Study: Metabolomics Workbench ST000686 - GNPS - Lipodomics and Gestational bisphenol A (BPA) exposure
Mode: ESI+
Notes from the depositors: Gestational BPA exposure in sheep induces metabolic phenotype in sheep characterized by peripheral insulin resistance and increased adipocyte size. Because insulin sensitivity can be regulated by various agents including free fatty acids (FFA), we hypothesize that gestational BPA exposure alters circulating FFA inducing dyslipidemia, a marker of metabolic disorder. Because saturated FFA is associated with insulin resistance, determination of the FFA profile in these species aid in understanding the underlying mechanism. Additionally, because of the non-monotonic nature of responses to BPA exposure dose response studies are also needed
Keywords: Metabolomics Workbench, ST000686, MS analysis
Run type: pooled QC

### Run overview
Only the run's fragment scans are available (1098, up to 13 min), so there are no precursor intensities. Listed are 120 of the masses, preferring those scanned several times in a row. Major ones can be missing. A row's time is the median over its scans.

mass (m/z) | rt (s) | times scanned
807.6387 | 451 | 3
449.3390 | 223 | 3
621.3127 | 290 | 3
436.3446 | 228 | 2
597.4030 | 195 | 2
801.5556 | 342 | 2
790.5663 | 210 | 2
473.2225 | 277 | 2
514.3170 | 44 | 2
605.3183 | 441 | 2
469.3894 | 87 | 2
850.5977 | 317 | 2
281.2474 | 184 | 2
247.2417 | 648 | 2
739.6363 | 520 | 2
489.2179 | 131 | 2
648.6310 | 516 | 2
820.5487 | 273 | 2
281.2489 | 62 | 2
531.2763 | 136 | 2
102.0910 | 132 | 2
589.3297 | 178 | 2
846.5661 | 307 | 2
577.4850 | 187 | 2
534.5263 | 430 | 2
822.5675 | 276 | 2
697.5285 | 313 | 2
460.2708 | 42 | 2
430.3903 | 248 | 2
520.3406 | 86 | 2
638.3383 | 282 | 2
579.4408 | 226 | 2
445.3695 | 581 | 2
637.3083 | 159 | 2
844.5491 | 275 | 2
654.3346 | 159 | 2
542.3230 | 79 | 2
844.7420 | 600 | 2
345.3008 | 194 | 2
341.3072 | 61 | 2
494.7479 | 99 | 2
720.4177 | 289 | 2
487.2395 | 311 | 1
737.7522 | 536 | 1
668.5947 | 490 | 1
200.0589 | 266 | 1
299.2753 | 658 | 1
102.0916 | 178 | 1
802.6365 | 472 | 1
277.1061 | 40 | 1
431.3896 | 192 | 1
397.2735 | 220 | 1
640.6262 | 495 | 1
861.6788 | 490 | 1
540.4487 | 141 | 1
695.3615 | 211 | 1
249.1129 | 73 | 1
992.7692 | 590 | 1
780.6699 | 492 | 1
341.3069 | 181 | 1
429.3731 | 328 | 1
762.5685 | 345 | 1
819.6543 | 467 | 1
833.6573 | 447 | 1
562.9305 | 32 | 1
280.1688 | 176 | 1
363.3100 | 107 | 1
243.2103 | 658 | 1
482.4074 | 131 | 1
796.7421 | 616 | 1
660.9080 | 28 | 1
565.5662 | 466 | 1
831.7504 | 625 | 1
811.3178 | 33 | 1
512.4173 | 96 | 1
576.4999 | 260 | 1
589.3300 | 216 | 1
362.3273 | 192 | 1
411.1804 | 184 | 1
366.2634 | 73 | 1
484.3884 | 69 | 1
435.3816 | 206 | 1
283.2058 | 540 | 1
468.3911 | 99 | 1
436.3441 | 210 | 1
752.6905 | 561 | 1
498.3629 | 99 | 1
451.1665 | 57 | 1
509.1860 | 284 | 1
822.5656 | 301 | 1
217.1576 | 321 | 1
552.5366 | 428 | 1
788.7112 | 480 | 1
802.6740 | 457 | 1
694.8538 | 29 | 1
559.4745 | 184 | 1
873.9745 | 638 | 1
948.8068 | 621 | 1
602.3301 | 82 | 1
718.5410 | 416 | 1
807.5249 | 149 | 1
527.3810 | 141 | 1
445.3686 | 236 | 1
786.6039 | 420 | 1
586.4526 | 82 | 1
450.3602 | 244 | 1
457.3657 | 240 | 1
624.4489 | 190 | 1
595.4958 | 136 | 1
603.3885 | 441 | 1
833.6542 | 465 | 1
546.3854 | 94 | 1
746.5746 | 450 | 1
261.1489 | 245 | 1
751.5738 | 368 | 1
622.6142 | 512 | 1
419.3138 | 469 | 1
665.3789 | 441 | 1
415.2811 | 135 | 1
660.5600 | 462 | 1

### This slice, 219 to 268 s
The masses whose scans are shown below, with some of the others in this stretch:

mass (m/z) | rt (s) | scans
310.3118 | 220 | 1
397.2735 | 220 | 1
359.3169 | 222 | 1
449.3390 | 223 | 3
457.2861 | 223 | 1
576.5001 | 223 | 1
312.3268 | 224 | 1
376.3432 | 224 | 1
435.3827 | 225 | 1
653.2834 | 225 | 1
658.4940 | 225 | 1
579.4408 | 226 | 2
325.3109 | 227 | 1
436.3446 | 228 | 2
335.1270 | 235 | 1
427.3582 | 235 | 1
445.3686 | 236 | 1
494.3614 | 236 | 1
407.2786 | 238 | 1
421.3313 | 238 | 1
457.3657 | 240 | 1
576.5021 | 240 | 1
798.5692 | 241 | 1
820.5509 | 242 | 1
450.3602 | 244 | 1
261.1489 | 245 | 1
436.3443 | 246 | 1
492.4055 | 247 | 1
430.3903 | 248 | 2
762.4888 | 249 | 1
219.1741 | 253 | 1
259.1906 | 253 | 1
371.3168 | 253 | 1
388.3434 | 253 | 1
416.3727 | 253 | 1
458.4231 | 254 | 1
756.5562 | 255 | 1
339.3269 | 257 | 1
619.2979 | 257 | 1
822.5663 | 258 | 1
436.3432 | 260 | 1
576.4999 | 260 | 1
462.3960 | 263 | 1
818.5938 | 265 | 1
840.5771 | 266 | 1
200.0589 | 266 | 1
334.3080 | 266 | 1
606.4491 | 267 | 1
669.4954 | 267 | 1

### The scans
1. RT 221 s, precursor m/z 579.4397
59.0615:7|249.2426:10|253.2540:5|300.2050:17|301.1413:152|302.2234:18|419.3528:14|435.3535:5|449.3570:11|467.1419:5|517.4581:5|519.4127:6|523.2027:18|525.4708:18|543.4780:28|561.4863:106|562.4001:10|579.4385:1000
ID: Ion formula probably C36H60NaO4+. This ion alone may not settle the call.
Assigned peaks:
  449.3570: C26H50NaO4+
  579.4385: C36H60NaO4+ (precursor)

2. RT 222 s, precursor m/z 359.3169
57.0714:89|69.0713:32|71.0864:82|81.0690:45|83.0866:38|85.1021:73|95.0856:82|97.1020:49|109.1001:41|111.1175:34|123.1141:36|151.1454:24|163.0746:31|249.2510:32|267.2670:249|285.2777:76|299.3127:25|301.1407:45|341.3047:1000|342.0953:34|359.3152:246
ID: Tentative: MG 18:0 (C21H42O4, [M+H]+). The spectrum gives chain length, not branching or attachment site.
Assigned peaks:
  71.0864: C5H11+
  81.0690: C6H9+
  83.0866: C6H11+
  85.1021: C6H13+
  95.0856: C7H11+
  97.1020: C7H13+
  109.1001: C8H13+
  111.1175: C8H15+
  267.2670: C18H35O+ (C3H8O3 lost)
  285.2777: C18H37O2+ (C3H6O2 lost)
  341.3047: C21H41O3+ (H2O lost)
  359.3152: C21H43O4+ (precursor)

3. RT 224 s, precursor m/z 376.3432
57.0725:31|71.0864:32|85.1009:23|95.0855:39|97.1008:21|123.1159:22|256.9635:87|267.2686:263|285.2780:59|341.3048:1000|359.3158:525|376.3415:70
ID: Comes out with scan 2, and the two masses fit one molecule, C21H42O4, as [M+H]+ there and [M+NH4]+ here. The ion is then C21H46NO4+.
Assigned peaks:
  267.2686: C18H35O+
  285.2780: C18H37O2+ (C3H9NO2 lost)
  341.3048: C21H41O3+ (H2O + NH3 lost)
  359.3158: C21H43O4+ (NH3 lost)
  376.3415: C21H46NO4+ (precursor)

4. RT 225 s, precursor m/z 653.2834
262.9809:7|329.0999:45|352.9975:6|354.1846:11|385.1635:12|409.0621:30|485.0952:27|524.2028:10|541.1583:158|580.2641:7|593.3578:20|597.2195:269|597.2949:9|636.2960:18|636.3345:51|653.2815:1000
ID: Precursor loses C4H8 to 597.2195. Tentative formulas, best first: C36H40F3N2O6+, score 0.31; C32H45O14+, score 0.27. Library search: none.

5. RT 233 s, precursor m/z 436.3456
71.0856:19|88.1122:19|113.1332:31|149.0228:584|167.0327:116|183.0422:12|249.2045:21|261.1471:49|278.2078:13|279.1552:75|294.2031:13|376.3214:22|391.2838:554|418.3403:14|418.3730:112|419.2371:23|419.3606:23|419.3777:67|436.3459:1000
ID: Ion C26H46NO4+, likely [M+NH4]+ of C26H42O4; structure open.
Assigned peaks:
  113.1332: C8H17+
  149.0228: C8H5O3+
  167.0327: C8H7O4+
  391.2838: C24H39O4+ (C2H7N lost)
  436.3459: C26H46NO4+ (precursor)

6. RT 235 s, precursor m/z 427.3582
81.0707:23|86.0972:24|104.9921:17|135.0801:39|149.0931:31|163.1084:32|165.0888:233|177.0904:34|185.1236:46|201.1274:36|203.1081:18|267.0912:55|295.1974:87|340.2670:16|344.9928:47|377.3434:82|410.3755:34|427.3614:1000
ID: By mass alone: 86.0972 C5H12N+, 81.0707 C6H9+. No confident formula. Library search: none.

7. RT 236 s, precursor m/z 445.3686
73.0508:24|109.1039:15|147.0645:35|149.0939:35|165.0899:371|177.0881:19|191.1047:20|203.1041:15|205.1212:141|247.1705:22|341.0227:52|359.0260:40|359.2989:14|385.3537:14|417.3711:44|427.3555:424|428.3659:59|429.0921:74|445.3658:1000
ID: Composition C29H49O3+; not identified further.
Candidates for C29H48O3 [M+H]+, with the chance of each:
  9% Cc1c(C)c2c(c(C)c1O)CCC(C)(CCCC(C)CCCC(C)CCCC(C)C=O)O2 (in silico)
  3% CC(C)=CCCC(C)CCCC(C)CCCC(C)(O)CCC1=C(C)C(=O)C(C)=C(C)C1=O
  88% other
Assigned peaks:
  165.0899: C10H13O2+
  205.1212: C13H17O2+
  247.1705: C16H23O2+
  417.3711: C28H49O2+ (CO lost)
  427.3555: C29H47O2+ (H2O lost)
  445.3658: C29H49O3+ (precursor)

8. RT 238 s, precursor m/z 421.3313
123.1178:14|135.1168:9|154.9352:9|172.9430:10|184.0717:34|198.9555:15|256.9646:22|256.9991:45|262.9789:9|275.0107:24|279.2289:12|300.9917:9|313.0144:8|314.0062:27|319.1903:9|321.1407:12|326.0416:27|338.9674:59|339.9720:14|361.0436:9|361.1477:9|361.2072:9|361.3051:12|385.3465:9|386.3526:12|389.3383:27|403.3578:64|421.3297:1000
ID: By mass alone: 135.1168 C10H15+, 123.1178 C9H15+. No confident formula. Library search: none.

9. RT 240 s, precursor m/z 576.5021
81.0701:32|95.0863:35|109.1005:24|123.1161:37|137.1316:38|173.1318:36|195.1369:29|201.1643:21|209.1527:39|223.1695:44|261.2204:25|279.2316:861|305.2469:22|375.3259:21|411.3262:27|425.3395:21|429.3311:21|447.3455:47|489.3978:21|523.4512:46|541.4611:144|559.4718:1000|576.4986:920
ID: Ion C36H66NO4+, likely [M+NH4]+ of C36H62O4; structure open. Class: Fatty Acyls.
Assigned peaks:
  223.1695: C14H23O2+
  279.2316: C18H31O2+
  447.3455: C28H47O4+
  523.4512: C36H59O2+ (2 H2O + NH3 lost)
  541.4611: C36H61O3+ (H2O + NH3 lost)
  559.4718: C36H63O4+ (NH3 lost)
  576.4986: C36H66NO4+ (precursor)

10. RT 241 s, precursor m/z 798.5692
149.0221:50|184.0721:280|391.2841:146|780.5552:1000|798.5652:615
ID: Ion C44H81NO9P+, likely [M+H]+ of C44H80NO9P; structure open.
Assigned peaks:
  149.0221: C8H5O3+
  184.0721: C5H15NO4P+
  391.2841: C24H39O4+
  780.5552: C44H79NO8P+ (H2O lost)
  798.5652: C44H81NO9P+ (precursor)

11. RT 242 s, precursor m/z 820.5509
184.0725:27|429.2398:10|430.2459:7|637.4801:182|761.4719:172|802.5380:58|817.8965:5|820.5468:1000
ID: Comes out with scan 10, and together they fit one molecule, C44H80NO9P, as [M+H]+ there and [M+Na]+ here. The ion is then C44H80NNaO9P+.
Assigned peaks:
  761.4719: C41H71NaO9P+ (C3H9N lost)
  802.5380: C44H78NNaO8P+ (H2O lost)
  820.5468: C44H80NNaO9P+ (precursor)

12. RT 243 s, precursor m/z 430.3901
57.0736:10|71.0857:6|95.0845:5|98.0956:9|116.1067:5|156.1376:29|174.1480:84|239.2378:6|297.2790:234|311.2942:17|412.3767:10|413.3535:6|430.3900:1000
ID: Ion C25H52NO4+, likely [M+H]+ of C25H51NO4; structure open. Class: Fatty Acyls.
Candidates for C25H51NO4 [M+H]+, with the chance of each:
  17% CCCCCCCCCCCCCCCC(=O)OC(C)CN(CC(C)O)CC(C)O (in silico)
  83% other
Assigned peaks:
  156.1376: C9H18NO+
  174.1480: C9H20NO2+
  297.2790: C19H37O2+
  311.2942: C20H39O2+
  412.3767: C25H50NO3+ (H2O lost)
  430.3900: C25H52NO4+ (precursor)

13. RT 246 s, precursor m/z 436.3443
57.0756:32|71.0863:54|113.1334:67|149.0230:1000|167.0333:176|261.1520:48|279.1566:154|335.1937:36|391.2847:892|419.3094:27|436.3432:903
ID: Ion C26H46NO4+, likely [M+NH4]+ of C26H42O4; structure open.
Assigned peaks:
  71.0863: C5H11+
  113.1334: C8H17+
  149.0230: C8H5O3+
  167.0333: C8H7O4+
  279.1566: C16H23O4+
  391.2847: C24H39O4+ (C2H7N lost)
  436.3432: C26H46NO4+ (precursor)

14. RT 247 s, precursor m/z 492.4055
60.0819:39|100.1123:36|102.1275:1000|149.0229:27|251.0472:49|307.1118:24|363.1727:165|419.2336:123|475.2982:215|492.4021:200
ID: By mass alone: 102.1275 C6H16N+. Tentative formulas, best first: C30H54NO4+, score 0.31. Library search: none.

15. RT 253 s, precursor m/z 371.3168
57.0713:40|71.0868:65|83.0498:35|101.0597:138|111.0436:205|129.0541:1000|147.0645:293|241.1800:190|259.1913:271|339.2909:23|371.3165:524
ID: Composition C22H43O4+; not identified further. Class: Fatty Acyls.
Assigned peaks:
  71.0868: C5H11+
  101.0597: C5H9O2+
  111.0436: C6H7O2+
  129.0541: C6H9O3+
  147.0645: C6H11O4+
  241.1800: C14H25O3+
  259.1913: C14H27O4+
  371.3165: C22H43O4+ (precursor)

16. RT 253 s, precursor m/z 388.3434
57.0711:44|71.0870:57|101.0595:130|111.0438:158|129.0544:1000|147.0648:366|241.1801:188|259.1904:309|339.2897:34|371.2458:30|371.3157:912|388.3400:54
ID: Composition C22H46NO4+; not identified further. Class: Fatty Acyls.
Assigned peaks:
  57.0711: C4H9+
  101.0595: C5H9O2+
  111.0438: C6H7O2+
  129.0544: C6H9O3+
  147.0648: C6H11O4+
  259.1904: C14H27O4+
  371.3157: C22H43O4+ (NH3 lost)
  388.3400: C22H46NO4+ (precursor)

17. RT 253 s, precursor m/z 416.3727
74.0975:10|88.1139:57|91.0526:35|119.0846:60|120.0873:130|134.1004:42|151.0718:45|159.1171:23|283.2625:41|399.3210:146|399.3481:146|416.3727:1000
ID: Ion formula probably C24H50NO4+. This scan alone may not settle the call.

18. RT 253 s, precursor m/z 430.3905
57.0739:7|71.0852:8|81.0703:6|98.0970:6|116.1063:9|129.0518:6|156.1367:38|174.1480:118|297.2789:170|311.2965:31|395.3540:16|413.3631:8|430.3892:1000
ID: Composition C25H52NO4+; not identified further. Class: Fatty Acyls.
Assigned peaks:
  71.0852: C5H11+
  116.1063: C6H14NO+
  156.1367: C9H18NO+
  174.1480: C9H20NO2+
  297.2789: C19H37O2+
  311.2965: C20H39O2+
  395.3540: C25H47O3+ (H2O + NH3 lost)
  413.3631: C25H49O4+ (NH3 lost)
  430.3892: C25H52NO4+ (precursor)

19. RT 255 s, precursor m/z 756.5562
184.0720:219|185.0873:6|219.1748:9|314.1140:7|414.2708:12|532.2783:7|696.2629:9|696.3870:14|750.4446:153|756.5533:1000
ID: [M+H]+ of PC 34:3, C42H78NO8P (rule-based lipid annotation).
Assigned peaks:
  184.0720: C5H15NO4P+
  756.5533: C42H79NO8P+ (precursor)

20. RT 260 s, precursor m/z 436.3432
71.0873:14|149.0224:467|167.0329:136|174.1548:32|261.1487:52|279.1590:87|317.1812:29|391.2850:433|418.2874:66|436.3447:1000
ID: Ion C26H46NO4+, likely [M+NH4]+ of C26H42O4; structure open.
Assigned peaks:
  149.0224: C8H5O3+
  167.0329: C8H7O4+
  279.1590: C16H23O4+
  391.2850: C24H39O4+ (C2H7N lost)
  436.3447: C26H46NO4+ (precursor)

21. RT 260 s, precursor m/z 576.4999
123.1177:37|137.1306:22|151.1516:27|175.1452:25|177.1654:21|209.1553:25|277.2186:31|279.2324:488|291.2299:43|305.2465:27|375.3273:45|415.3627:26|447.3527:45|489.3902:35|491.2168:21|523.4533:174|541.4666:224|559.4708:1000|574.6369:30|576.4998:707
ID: Ion C36H66NO4+, likely [M+NH4]+ of C36H62O4; structure open.
Assigned peaks:
  279.2324: C18H31O2+
  291.2299: C19H31O2+
  375.3273: C25H43O2+
  523.4533: C36H59O2+ (2 H2O + NH3 lost)
  559.4708: C36H63O4+ (NH3 lost)
  576.4998: C36H66NO4+ (precursor)

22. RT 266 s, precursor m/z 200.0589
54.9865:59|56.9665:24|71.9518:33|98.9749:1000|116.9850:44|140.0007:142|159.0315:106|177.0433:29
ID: Probably not a sample metabolite as such: calcium adduct ion, CaC7H14NO3+.

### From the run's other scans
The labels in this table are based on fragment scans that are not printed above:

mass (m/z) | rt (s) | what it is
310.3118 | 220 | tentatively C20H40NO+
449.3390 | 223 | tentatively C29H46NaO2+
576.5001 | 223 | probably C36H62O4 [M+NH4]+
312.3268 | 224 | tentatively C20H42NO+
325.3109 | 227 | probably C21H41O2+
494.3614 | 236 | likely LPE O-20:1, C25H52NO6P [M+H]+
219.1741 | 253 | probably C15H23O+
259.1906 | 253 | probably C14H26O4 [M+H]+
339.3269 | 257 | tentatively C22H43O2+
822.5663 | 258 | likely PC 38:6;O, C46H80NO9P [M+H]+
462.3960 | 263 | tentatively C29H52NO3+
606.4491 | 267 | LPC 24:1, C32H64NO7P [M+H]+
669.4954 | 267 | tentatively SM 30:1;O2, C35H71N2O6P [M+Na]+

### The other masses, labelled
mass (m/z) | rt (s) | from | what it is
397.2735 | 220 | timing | probably [M+K]+ of the molecule that gives 359.3169 (tentatively MG 18:0 or an isomer)
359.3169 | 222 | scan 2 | tentatively MG 18:0 or an isomer, C21H42O4 [M+H]+
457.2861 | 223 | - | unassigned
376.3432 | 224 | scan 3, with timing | probably [M+NH4]+ of the molecule that gives 359.3169 (tentatively MG 18:0 or an isomer)
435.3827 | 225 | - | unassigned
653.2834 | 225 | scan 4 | unassigned
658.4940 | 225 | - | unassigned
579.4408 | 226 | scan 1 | tentatively C36H60NaO4+
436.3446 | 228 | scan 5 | probably C26H42O4 [M+NH4]+
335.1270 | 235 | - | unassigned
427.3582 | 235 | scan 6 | unassigned
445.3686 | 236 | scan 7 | C29H49O3+
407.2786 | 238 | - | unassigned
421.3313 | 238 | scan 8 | unassigned
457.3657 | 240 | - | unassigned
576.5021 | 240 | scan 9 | probably C36H62O4 [M+NH4]+
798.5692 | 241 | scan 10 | probably C44H80NO9P [M+H]+
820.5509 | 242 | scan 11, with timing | probably [M+Na]+ of the molecule that gives 798.5692 (C44H80NO9P)
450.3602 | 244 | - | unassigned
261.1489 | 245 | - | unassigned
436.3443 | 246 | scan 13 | probably C26H42O4 [M+NH4]+
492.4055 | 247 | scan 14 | unassigned
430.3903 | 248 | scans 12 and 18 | probably C25H51NO4 [M+H]+
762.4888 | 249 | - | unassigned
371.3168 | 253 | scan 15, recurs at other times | C22H43O4+ (perhaps background, or a peak's tail)
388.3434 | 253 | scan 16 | C22H46NO4+
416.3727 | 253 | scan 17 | tentatively C24H50NO4+
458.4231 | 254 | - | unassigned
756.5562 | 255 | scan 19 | PC 34:3, C42H78NO8P [M+H]+
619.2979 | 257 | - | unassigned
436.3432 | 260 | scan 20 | probably C26H42O4 [M+NH4]+
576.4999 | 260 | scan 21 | probably C36H62O4 [M+NH4]+
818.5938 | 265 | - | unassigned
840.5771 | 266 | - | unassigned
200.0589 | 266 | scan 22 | probably a calcium adduct ion
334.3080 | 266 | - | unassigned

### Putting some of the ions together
- At 222 s, 3 masses probably come from one molecule, tentatively MG 18:0 or an isomer (C21H42O4): 359.3169 [M+H]+, 376.3432 [M+NH4]+ and 397.2735 [M+K]+.
- At 241 s, 2 masses probably come from one molecule, C44H80NO9P: 798.5692 [M+H]+ and 820.5509 [M+Na]+.